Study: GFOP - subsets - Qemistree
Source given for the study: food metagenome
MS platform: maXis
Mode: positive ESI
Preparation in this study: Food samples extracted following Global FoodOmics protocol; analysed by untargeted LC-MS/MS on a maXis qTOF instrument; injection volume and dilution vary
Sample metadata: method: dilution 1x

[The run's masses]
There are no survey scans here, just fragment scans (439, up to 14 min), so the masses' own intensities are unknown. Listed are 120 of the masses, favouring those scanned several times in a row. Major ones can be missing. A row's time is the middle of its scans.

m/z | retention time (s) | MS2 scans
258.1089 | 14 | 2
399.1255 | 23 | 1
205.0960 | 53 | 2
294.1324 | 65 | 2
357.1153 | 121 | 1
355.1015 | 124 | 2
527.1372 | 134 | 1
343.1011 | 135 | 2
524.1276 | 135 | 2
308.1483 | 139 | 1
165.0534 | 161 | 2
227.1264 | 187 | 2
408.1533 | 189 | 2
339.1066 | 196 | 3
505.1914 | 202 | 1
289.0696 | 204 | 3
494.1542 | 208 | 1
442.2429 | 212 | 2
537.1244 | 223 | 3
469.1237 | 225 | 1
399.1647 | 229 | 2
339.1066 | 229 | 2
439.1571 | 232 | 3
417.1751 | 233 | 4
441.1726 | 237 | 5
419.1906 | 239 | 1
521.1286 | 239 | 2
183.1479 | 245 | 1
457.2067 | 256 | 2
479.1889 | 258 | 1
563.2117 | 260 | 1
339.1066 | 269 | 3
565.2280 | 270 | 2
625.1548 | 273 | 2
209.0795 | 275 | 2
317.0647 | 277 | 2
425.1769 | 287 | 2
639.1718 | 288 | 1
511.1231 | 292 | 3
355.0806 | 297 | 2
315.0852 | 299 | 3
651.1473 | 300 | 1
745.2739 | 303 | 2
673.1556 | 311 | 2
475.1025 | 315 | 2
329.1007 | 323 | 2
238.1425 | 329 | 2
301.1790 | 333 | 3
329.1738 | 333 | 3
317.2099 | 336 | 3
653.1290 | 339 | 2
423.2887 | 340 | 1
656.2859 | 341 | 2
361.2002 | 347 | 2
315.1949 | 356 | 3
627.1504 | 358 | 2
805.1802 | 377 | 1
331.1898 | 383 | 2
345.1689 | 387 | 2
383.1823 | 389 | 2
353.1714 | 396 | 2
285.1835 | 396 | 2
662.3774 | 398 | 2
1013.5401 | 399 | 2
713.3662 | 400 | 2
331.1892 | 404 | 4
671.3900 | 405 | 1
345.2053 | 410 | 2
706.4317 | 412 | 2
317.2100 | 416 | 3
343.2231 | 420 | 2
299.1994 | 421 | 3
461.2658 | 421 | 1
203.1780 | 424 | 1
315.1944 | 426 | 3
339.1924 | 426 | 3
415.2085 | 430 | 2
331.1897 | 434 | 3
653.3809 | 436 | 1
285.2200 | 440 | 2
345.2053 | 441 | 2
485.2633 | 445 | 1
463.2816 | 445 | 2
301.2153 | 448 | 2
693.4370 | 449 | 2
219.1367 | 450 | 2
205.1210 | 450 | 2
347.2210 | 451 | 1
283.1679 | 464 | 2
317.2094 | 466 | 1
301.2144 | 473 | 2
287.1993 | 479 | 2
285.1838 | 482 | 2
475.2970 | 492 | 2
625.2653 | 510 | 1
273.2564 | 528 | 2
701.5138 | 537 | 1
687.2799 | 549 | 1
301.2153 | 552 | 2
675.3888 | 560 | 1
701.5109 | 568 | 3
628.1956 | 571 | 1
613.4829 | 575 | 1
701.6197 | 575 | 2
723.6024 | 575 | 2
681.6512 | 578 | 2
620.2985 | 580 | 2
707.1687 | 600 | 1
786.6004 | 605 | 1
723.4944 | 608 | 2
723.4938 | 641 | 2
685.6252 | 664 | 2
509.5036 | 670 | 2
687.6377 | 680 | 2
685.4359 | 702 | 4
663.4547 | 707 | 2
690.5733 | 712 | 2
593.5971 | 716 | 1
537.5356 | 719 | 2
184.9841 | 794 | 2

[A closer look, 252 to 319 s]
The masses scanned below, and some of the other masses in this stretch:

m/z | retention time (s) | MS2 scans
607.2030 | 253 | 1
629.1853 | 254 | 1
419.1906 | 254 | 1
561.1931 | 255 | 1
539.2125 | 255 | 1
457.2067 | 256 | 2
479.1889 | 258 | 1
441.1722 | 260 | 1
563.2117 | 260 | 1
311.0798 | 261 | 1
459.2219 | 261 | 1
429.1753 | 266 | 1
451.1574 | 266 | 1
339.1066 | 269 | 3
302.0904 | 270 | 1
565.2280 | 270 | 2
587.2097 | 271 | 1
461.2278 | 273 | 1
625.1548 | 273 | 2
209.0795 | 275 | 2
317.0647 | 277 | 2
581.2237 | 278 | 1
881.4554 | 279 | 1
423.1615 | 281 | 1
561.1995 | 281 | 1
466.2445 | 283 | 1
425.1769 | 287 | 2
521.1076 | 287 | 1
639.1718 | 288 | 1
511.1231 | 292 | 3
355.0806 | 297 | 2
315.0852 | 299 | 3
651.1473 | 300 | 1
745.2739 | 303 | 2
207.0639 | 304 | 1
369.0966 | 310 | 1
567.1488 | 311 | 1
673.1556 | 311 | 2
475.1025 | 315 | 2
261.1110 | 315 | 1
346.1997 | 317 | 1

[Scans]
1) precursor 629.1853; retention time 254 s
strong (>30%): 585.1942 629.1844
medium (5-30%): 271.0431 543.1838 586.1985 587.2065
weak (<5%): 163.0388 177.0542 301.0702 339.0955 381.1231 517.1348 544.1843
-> Ion C29H34NaO14+, likely [M+Na]+ of C29H34O14; structure open. Confidence 0.89.
Peak assignments: 629.1844 C29H34NaO14+ (precursor); 585.1942 C28H34NaO12+ loss of CO2; 517.1348 C25H25O12+ loss of C4H9NaO2; 381.1231 C11H25O14+; 339.0955 C21H16NaO3+; 301.0702 C16H13O6+; 271.0431 C11H11O8+; 177.0542 C10H9O3+; 163.0388 C9H7O3+

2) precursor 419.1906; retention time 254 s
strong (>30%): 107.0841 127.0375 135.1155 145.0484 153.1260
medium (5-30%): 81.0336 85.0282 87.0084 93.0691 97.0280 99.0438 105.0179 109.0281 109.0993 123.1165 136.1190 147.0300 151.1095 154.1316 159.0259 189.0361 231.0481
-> Ion C19H31O10+, likely [M+H]+ of C19H30O10; structure open. Confidence 0.74.
Possible structures for C19H30O10 [M+H]+ (probability): CC(C)C1=CC(OC2OC(COC(=O)CC(=O)O)C(O)C(O)C2O)C(C)(O)CC1, p=13%; CC(C)C1=C(OC2OC(COC(=O)CC(=O)O)C(O)C(O)C2O)CC(C)(O)CC1, p=5%; none of these, p=82%
Peak assignments: 231.0481 C9H11O7+ loss of C10H20O3; 153.1260 C10H17O+; 151.1095 C10H15O+; 145.0484 C6H9O4+; 135.1155 C10H15+; 127.0375 C6H7O3+; 123.1165 C9H15+; 109.0993 C8H13+; 109.0281 C6H5O2+; 107.0841 C8H11+; 105.0179 C3H5O4+; 99.0438 C5H7O2+; 97.0280 C5H5O2+; 93.0691 C7H9+; 87.0084 C3H3O3+; 85.0282 C4H5O2+; 81.0336 C5H5O+

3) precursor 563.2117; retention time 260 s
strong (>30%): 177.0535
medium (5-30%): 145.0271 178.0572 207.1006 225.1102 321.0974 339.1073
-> Best ion formula, uncertain: C28H35O12+. Confidence 0.82.
Peak assignments: 339.1073 C16H19O8+; 321.0974 C16H17O7+; 225.1102 C12H17O4+; 207.1006 C12H15O3+; 177.0535 C10H9O3+; 145.0271 C9H5O2+

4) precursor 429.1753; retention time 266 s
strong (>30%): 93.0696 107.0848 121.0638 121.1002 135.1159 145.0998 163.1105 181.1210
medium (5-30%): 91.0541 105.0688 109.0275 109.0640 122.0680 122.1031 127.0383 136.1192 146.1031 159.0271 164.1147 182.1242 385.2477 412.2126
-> Ion C20H29O10+, likely [M+H]+ of C20H28O10; structure open. Confidence 0.87.
Peak assignments: 181.1210 C11H17O2+; 163.1105 C11H15O+; 159.0271 C6H7O5+; 145.0998 C11H13+; 135.1159 C10H15+; 127.0383 C6H7O3+; 121.1002 C9H13+; 121.0638 C8H9O+; 109.0640 C7H9O+; 109.0275 C6H5O2+; 107.0848 C8H11+; 105.0688 C8H9+; 93.0696 C7H9+; 91.0541 C7H7+

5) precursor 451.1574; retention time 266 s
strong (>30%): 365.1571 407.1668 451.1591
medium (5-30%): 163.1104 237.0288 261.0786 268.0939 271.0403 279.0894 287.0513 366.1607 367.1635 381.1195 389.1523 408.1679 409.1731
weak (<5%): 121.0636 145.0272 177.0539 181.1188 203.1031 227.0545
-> Elutes with scan 4, and together they fit one molecule, C20H28O10, as [M+H]+ there and [M+Na]+ here. Without that clue: Losses from the precursor: CO2 to 407.1668, C3H2O3 to 365.1571. Formula: undetermined. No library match.

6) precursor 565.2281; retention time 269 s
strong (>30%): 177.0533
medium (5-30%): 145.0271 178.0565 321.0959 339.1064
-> Ion C28H37O12+, likely [M+H]+ of C28H36O12; structure open. Confidence 0.81.
Possible structures for C28H36O12 [M+H]+ (probability): COc1cc(C=CC(=O)OCC2OC(OCCC=CCC3C(=O)CCC3CC(=O)O)C(O)C(O)C2O)ccc1O, p=48%; none of these, p=52%
Peak assignments: 339.1064 C16H19O8+; 321.0959 C16H17O7+; 177.0533 C10H9O3+; 145.0271 C9H5O2+

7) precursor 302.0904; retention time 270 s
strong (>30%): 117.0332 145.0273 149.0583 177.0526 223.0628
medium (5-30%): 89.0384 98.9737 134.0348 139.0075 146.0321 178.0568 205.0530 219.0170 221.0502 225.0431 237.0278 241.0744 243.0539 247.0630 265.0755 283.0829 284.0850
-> Small ions: 89.0384 C7H5+. Formula: undetermined. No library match.

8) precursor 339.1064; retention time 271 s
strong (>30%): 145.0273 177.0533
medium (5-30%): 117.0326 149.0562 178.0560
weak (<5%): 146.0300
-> [M+H-H2O]+ of C16H20O9; a weak lead is HY-N2723, COc1cc(C=CC(=O)OCC2OC(O)C(O)C(O)C2O)ccc1O or something close to it. Confidence 0.51. Likely class: Cinnamic acids and derivatives.
Possible structures for C16H20O9 [M+H-H2O]+ (probability): HY-N2723, COc1cc(C=CC(=O)OCC2OC(O)C(O)C(O)C2O)ccc1O, p=19%; Feruloyl Hexoside, COc1cc(C=CC(=O)OC2OC(CO)C(O)C(O)C2O)ccc1O, p=14%; none of these, p=67%
Peak assignments: 177.0533 C10H9O3+ loss of C6H10O5; 145.0273 C9H5O2+ loss of C7H14O6; 117.0326 C8H5O+

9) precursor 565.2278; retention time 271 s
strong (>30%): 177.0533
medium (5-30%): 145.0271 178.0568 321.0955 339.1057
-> Ion C28H37O12+, likely [M+H]+ of C28H36O12; structure open. Confidence 0.81.
Possible structures for C28H36O12 [M+H]+ (probability): COc1cc(C=CC(=O)OCC2OC(OCCC=CCC3C(=O)CCC3CC(=O)O)C(O)C(O)C2O)ccc1O, p=48%; none of these, p=52%
Peak assignments: 339.1057 C16H19O8+; 321.0955 C16H17O7+; 177.0533 C10H9O3+; 145.0271 C9H5O2+

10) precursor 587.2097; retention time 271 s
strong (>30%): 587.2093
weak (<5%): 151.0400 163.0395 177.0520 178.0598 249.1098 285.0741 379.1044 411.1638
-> Comes out with scan 6, and together they fit one molecule, C28H36O12, as [M+H]+ there and [M+Na]+ here. So this ion is probably C28H36NaO12+.
Peak assignments: 587.2093 C28H36NaO12+ (precursor); 411.1638 C20H27O9+ loss of C8H9NaO3; 285.0741 C16H13O5+

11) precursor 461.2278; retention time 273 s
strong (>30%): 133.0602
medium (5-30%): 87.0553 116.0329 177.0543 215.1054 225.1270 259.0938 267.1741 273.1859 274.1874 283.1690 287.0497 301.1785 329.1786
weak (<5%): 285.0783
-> Small ions: 116.0329 C4H6NO3+, 87.0553 C3H7N2O+. Formula: undetermined. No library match.

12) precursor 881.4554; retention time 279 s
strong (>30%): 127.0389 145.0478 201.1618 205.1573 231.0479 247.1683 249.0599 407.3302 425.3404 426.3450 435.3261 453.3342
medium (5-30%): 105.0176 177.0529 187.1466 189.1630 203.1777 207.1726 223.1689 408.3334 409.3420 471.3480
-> Best ion formula, uncertain: C45H69O17+. Confidence 0.81.
Peak assignments: 471.3480 C30H47O4+; 453.3342 C30H45O3+; 425.3404 C29H45O2+; 409.3420 C29H45O+; 249.0599 C9H13O8+; 247.1683 C16H23O2+; 231.0479 C9H11O7+; 223.1689 C14H23O2+; 207.1726 C14H23O+; 205.1573 C14H21O+; 203.1777 C15H23+; 201.1618 C15H21+; 189.1630 C14H21+; 187.1466 C14H19+; 177.0529 C10H9O3+; 145.0478 C6H9O4+; 127.0389 C6H7O3+; 105.0176 C3H5O4+

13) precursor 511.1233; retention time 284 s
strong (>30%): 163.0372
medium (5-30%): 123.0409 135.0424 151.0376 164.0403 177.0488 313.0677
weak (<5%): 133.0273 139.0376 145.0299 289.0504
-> Composition C26H23O11+; not identified further. A better scan would help confirm this. Confidence 0.93.
Peak assignments: 313.0677 C17H13O6+ loss of C9H10O5; 163.0372 C9H7O3+; 151.0376 C8H7O3+; 139.0376 C7H7O3+; 135.0424 C8H7O2+; 133.0273 C8H5O2+

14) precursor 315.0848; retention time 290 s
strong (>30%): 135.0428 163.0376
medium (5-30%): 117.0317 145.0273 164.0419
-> Ion C17H15O6+, likely [M+H]+ of C17H14O6; structure open. Confidence 0.82.
Possible structures for C17H14O6 [M+H]+ (probability): 3,4-Dihydroxycinnamoyl-(Z)-2-(3,4-dihydroxyphenyl)ethenol, O=C(C=Cc1ccc(O)c(O)c1)OC=Cc1ccc(O)c(O)c1, p=27%; O=C(C=Cc1ccc(O)c(O)c1)Cc1ccc(O)cc1C(=O)O, p=6%; O=C(C=Cc1ccc(O)c(O)c1)OC=Cc1cc(O)cc(O)c1, p=4%; none of these, p=63%
Peak assignments: 163.0376 C9H7O3+ loss of C8H8O3; 145.0273 C9H5O2+ loss of C8H10O4; 135.0428 C8H7O2+ loss of C9H8O4; 117.0317 C8H5O+ loss of C9H10O5

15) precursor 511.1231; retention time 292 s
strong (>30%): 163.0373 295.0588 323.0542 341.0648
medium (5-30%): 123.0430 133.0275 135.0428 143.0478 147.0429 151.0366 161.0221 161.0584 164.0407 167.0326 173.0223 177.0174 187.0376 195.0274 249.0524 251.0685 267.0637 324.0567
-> Ion C26H23O11+, likely [M+H]+ of C26H22O11; structure open. Confidence 0.76.
Peak assignments: 341.0648 C18H13O7+ loss of C8H10O4; 323.0542 C18H11O6+ loss of C8H12O5; 295.0588 C17H11O5+; 267.0637 C16H11O4+; 251.0685 C16H11O3+; 249.0524 C16H9O3+; 195.0274 C9H7O5+; 187.0376 C11H7O3+; 177.0174 C9H5O4+; 167.0326 C8H7O4+; 163.0373 C9H7O3+; 161.0584 C10H9O2+; 161.0221 C9H5O3+; 151.0366 C8H7O3+; 147.0429 C9H7O2+; 143.0478 C10H7O+; 135.0428 C8H7O2+; 133.0275 C8H5O2+; 123.0430 C7H7O2+

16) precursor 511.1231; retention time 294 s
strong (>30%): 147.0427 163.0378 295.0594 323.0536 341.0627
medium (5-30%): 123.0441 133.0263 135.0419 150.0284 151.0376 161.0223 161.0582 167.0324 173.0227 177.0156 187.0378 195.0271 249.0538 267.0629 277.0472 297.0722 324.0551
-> Ion C26H23O11+, likely [M+H]+ of C26H22O11; structure open. Confidence 0.76.
Peak assignments: 341.0627 C18H13O7+ loss of C8H10O4; 323.0536 C18H11O6+ loss of C8H12O5; 297.0722 C17H13O5+; 295.0594 C17H11O5+; 277.0472 C17H9O4+; 267.0629 C16H11O4+; 249.0538 C16H9O3+; 195.0271 C9H7O5+; 187.0378 C11H7O3+; 177.0156 C9H5O4+; 167.0324 C8H7O4+; 163.0378 C9H7O3+; 161.0582 C10H9O2+; 161.0223 C9H5O3+; 151.0376 C8H7O3+; 147.0427 C9H7O2+; 135.0419 C8H7O2+; 133.0263 C8H5O2+; 123.0441 C7H7O2+

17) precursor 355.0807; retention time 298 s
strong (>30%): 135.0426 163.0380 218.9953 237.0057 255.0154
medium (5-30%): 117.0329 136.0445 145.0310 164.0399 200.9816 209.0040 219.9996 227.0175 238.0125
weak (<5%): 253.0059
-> Best ion formula, uncertain: C19H15O7+. A better scan would help confirm this. Some main peaks are unassigned, so the spectrum may be mixed.

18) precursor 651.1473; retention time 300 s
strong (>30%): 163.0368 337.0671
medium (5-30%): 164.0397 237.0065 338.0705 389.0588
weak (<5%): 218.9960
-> Comes out with scan 14, and the two masses fit one molecule, C17H14O6, as [M+H]+ there and [2M+Na]+ here. That would make the ion C34H28NaO12+.
Peak assignments: 389.0588 C20H14NaO7+

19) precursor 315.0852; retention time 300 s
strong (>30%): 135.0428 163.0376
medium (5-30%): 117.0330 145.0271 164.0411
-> Ion C17H15O6+, likely [M+H]+ of C17H14O6; structure open. Confidence 0.82.
Possible structures for C17H14O6 [M+H]+ (probability): 3,4-Dihydroxycinnamoyl-(Z)-2-(3,4-dihydroxyphenyl)ethenol, O=C(C=Cc1ccc(O)c(O)c1)OC=Cc1ccc(O)c(O)c1, p=27%; O=C(C=Cc1ccc(O)c(O)c1)Cc1ccc(O)cc1C(=O)O, p=6%; O=C(C=Cc1ccc(O)c(O)c1)OC=Cc1cc(O)cc(O)c1, p=4%; none of these, p=63%
Peak assignments: 163.0376 C9H7O3+ loss of C8H8O3; 145.0271 C9H5O2+ loss of C8H10O4; 135.0428 C8H7O2+ loss of C9H8O4; 117.0330 C8H5O+ loss of C9H10O5

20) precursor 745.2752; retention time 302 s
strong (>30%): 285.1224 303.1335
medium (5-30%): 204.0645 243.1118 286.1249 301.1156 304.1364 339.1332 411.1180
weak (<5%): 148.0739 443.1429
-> Ion C38H41N4O12+, likely [M+H]+ of C38H40N4O12; structure open. Confidence 0.81. Likely class: Tetrapyrroles and derivatives.
Possible structures for C38H40N4O12 [M+H]+ (probability): COC(=O)C1C(=O)c2c([nH]c(Cc3[nH]c(C=O)c(C)c3CCOC(=O)CC(=O)O)c2C)C1c1[nH]c(C=C2NC(=O)C(C3CO3)=C2C)c(C)c1CCC(=O)O (in silico), p=19%; none of these, p=81%
Peak assignments: 301.1156 C16H17N2O4+; 285.1224 C16H17N2O3+; 243.1118 C14H15N2O2+; 204.0645 C11H10NO3+; 148.0739 C9H10NO+

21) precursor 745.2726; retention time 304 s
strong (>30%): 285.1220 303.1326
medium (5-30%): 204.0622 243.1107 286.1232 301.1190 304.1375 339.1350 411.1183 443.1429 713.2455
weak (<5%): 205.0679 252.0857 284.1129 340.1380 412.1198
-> Ion C38H41N4O12+, likely [M+H]+ of C38H40N4O12; structure open. Confidence 0.81. Likely class: Tetrapyrroles and derivatives.
Possible structures for C38H40N4O12 [M+H]+ (probability): COC(=O)C1C(=O)c2c([nH]c(Cc3[nH]c(C=O)c(C)c3CCOC(=O)CC(=O)O)c2C)C1c1[nH]c(C=C2NC(=O)C(C3CO3)=C2C)c(C)c1CCC(=O)O (in silico), p=19%; none of these, p=81%
Peak assignments: 713.2455 C37H37N4O11+ loss of CH4O; 303.1326 C16H19N2O4+; 301.1190 C21H17O2+; 285.1220 C16H17N2O3+; 252.0857 C12H14NO5+; 243.1107 C14H15N2O2+

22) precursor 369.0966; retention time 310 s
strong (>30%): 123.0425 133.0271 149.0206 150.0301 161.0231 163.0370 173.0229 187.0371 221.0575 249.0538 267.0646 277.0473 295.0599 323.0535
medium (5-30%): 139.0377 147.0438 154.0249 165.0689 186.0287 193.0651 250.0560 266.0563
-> Best ion formula, uncertain: C20H17O7+. A better scan would help confirm this. Confidence 0.57.
Peak assignments: 323.0535 C18H11O6+ loss of C2H6O; 295.0599 C17H11O5+ loss of C3H6O2; 277.0473 C17H9O4+ loss of C3H8O3; 267.0646 C16H11O4+ loss of C4H6O3; 249.0538 C16H9O3+ loss of C4H8O4; 221.0575 C15H9O2+ loss of C5H8O5; 193.0651 C14H9O+ loss of C6H8O6; 187.0371 C11H7O3+ loss of C9H10O4; 165.0689 C13H9+; 163.0370 C9H7O3+; 161.0231 C9H5O3+; 147.0438 C9H7O2+; 139.0377 C7H7O3+; 133.0271 C8H5O2+; 123.0425 C7H7O2+

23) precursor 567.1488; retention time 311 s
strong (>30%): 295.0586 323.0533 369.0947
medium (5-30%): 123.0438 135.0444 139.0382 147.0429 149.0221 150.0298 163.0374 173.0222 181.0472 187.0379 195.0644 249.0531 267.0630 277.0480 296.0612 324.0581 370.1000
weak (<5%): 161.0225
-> Ion C29H27O12+, likely [M+H]+ of C29H26O12; structure open. Confidence 0.89.
Possible structures for C29H26O12 [M+H]+ (probability): Dimethyl Lithospermate, COC(=O)C(Cc1ccc(O)c(O)c1)OC(=O)C=Cc1ccc(O)c2c1C(C(=O)OC)C(c1ccc(O)c(O)c1)O2, p=34%; CCOC(=O)C1c2c(C=CC(=O)OC(Cc3ccc(O)c(O)c3)C(=O)O)ccc(O)c2OC1c1ccc(O)c(O)c1, p=30%; CCOC(=O)C1Oc2c(C=CC(=O)OC(Cc3ccc(O)c(O)c3)C(=O)O)ccc(O)c2C1c1ccc(O)c(O)c1, p=11%; none of these, p=25%
Peak assignments: 369.0947 C20H17O7+ loss of C9H10O5; 323.0533 C18H11O6+; 295.0586 C17H11O5+; 277.0480 C17H9O4+; 267.0630 C16H11O4+; 249.0531 C16H9O3+; 195.0644 C10H11O4+; 187.0379 C11H7O3+; 181.0472 C9H9O4+; 163.0374 C9H7O3+; 161.0225 C9H5O3+; 149.0221 C8H5O3+; 147.0429 C9H7O2+; 139.0382 C7H7O3+; 135.0444 C8H7O2+; 123.0438 C7H7O2+

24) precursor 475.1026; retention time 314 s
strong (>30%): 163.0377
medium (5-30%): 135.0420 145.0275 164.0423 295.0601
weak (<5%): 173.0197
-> Ion C26H19O9+, likely [M+H]+ of C26H18O9; structure open. Confidence 0.71.
Peak assignments: 295.0601 C17H11O5+ loss of C9H8O4; 163.0377 C9H7O3+; 145.0275 C9H5O2+; 135.0420 C8H7O2+

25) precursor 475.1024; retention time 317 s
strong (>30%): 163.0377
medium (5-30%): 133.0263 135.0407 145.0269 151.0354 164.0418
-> Best ion formula, uncertain: C26H19O9+. Confidence 0.75.
Peak assignments: 163.0377 C9H7O3+; 145.0269 C9H5O2+; 133.0263 C8H5O2+

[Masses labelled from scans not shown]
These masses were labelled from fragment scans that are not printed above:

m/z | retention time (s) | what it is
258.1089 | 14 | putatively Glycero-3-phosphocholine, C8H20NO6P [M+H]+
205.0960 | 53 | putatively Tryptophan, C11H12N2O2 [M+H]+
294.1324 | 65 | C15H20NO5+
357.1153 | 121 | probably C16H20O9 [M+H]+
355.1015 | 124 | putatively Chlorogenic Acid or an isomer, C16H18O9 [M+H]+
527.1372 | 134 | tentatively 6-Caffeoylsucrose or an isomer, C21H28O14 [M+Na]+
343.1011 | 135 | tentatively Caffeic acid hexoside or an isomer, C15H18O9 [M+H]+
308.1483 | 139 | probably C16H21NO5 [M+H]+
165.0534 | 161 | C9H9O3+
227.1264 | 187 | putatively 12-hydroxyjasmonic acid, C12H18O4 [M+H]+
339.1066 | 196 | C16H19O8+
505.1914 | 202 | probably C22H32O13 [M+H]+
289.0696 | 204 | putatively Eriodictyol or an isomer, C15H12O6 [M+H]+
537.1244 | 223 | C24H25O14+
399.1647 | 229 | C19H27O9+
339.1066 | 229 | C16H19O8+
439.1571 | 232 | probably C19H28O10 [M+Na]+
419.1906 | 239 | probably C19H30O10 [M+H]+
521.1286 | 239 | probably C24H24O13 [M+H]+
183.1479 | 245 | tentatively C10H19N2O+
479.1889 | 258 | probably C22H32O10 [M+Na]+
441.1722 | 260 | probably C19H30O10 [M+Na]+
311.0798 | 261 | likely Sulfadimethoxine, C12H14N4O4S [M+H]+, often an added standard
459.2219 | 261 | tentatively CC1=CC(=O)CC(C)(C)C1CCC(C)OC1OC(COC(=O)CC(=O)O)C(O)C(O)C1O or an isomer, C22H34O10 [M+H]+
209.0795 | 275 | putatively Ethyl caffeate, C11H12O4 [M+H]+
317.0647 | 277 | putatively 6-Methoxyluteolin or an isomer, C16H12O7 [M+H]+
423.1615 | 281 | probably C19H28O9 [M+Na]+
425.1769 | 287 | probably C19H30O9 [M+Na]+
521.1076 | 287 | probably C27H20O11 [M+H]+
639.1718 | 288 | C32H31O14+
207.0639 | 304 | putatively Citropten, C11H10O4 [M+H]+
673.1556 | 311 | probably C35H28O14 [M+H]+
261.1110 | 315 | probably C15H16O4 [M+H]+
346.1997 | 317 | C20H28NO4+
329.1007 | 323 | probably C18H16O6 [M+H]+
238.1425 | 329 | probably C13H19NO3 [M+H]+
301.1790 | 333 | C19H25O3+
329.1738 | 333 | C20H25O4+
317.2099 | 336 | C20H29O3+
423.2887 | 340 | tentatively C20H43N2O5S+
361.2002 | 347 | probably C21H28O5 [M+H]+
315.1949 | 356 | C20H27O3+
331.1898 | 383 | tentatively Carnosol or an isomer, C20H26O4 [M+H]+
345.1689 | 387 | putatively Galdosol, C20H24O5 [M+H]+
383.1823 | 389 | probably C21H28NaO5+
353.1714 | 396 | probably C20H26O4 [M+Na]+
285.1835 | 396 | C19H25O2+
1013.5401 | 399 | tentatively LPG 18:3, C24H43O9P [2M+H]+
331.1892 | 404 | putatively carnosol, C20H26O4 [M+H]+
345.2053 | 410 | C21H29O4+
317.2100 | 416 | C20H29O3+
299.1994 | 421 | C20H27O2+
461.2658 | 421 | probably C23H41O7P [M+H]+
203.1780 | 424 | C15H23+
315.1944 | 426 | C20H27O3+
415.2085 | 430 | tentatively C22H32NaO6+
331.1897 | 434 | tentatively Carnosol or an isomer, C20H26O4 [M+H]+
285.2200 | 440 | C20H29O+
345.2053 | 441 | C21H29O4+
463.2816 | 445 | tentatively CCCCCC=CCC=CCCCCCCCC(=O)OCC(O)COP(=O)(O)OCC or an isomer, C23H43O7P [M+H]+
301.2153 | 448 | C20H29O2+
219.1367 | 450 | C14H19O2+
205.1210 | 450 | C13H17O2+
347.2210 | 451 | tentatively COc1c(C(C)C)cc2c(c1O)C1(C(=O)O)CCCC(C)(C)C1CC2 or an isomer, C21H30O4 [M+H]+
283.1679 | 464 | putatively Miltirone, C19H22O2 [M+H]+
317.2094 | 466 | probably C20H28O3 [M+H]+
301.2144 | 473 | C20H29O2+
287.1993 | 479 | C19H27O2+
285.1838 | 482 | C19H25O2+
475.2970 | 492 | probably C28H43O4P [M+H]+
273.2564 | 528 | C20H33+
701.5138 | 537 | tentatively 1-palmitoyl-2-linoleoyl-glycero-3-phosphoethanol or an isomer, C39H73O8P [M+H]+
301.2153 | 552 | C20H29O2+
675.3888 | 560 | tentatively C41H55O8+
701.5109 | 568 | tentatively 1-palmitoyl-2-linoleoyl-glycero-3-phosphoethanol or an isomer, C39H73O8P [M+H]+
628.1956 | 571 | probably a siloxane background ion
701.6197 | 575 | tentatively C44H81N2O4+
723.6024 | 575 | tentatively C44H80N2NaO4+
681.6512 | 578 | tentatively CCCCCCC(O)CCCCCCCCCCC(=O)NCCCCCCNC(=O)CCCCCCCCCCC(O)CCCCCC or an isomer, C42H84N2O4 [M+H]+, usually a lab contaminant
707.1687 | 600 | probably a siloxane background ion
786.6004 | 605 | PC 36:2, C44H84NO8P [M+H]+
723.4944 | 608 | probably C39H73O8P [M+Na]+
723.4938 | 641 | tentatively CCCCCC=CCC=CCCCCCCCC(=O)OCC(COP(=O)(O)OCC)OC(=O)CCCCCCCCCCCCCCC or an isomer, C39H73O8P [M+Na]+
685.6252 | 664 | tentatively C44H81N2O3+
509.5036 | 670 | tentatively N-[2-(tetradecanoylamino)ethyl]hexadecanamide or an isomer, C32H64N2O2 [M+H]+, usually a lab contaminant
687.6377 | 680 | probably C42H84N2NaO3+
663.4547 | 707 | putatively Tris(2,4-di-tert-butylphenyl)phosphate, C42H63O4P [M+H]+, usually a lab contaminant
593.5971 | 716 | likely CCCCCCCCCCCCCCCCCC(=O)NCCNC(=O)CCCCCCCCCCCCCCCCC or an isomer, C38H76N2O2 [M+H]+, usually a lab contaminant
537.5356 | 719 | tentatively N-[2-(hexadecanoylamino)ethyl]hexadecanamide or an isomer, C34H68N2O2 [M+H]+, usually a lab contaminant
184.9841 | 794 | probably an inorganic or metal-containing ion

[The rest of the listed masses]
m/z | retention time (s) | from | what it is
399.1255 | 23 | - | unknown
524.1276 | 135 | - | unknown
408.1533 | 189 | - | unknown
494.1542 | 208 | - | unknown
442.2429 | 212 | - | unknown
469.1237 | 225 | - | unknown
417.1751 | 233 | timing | probably [M+H]+ of the molecule that gives 439.1571 (C19H28O10)
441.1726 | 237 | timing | probably [M+Na]+ of the molecule that gives 419.1906 (C19H30O10)
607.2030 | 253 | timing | probably [M+H]+ of the molecule that gives 629.1853 (C29H34O14)
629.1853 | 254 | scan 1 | probably C29H34O14 [M+Na]+
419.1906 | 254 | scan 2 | probably C19H30O10 [M+H]+
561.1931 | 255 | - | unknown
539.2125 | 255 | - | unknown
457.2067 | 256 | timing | probably [M+H]+ of the molecule that gives 479.1889 (C22H32O10)
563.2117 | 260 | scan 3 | tentatively C28H35O12+
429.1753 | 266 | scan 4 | probably C20H28O10 [M+H]+
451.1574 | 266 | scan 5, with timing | probably [M+Na]+ of the molecule that gives 429.1753 (C20H28O10)
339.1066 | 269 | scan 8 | tentatively HY-N2723 or an isomer, C16H20O9 [M+H-H2O]+
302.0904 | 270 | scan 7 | unknown
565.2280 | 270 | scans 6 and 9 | probably C28H36O12 [M+H]+
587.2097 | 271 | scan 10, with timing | probably [M+Na]+ of the molecule that gives 565.2280 (C28H36O12)
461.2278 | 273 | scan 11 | unknown
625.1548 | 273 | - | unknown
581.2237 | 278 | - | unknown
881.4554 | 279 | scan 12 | tentatively C45H69O17+
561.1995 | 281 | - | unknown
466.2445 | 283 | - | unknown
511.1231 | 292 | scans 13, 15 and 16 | probably C26H22O11 [M+H]+
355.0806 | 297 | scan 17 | tentatively C19H15O7+ (the spectrum may be mixed)
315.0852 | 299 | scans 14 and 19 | probably C17H14O6 [M+H]+
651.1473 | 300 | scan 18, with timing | probably [2M+Na]+ of the molecule that gives 315.0852 (C17H14O6)
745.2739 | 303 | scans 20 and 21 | probably C38H40N4O12 [M+H]+
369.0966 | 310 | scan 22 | tentatively C20H17O7+
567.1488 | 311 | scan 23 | probably C29H26O12 [M+H]+
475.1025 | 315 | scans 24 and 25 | probably C26H18O9 [M+H]+
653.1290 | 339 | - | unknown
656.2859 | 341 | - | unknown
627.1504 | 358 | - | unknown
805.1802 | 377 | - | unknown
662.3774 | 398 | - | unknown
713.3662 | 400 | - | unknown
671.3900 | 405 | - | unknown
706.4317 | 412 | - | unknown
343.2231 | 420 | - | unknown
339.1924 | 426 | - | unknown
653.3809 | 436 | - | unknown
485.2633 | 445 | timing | probably [M+Na]+ of the molecule that gives 463.2816 (tentatively CCCCCC=CCC=CCCCCCCCC(=O)OCC(O)COP(=O)(O)OCC or an isomer)
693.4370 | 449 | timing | probably [2M+H]+ of the molecule that gives 347.2210 (C21H30O4)
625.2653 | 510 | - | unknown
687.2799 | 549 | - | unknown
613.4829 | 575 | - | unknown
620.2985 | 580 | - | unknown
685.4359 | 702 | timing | probably [M+Na]+ of the molecule that gives 663.4547 (putatively Tris(2,4-di-tert-butylphenyl)phosphate), usually a lab contaminant
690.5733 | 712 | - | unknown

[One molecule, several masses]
- At 232 s, 2 masses probably come from one molecule, C19H28O10: 439.1571 [M+Na]+ and 417.1751 [M+H]+.
- At 239 s, 2 masses probably come from one molecule, C19H30O10: 419.1906 [M+H]+ and 441.1726 [M+Na]+.
- At 254 s, 2 masses probably come from one molecule, C29H34O14: 629.1853 [M+Na]+ and 607.2030 [M+H]+.
- At 258 s, 2 masses probably come from one molecule, C22H32O10: 479.1889 [M+Na]+ and 457.2067 [M+H]+.
- At 266 s, 2 masses probably come from one molecule, C20H28O10: 429.1753 [M+H]+ and 451.1574 [M+Na]+.
- At 270 s, 2 masses probably come from one molecule, C28H36O12: 565.2280 [M+H]+ and 587.2097 [M+Na]+.
- At 299 s, 2 masses probably come from one molecule, C17H14O6: 315.0852 [M+H]+ and 651.1473 [2M+Na]+.
- At 445 s, 2 masses probably come from one molecule, tentatively CCCCCC=CCC=CCCCCCCCC(=O)OCC(O)COP(=O)(O)OCC or an isomer (C23H43O7P): 463.2816 [M+H]+ and 485.2633 [M+Na]+.
- At 451 s, 2 masses probably come from one molecule, tentatively COc1c(C(C)C)cc2c(c1O)C1(C(=O)O)CCCC(C)(C)C1CC2 or an isomer (C21H30O4): 347.2210 [M+H]+ and 693.4370 [2M+H]+.
- At 707 s, 2 masses probably come from one molecule, putatively Tris(2,4-di-tert-butylphenyl)phosphate (C42H63O4P), usually a lab contaminant: 663.4547 [M+H]+ and 685.4359 [M+Na]+.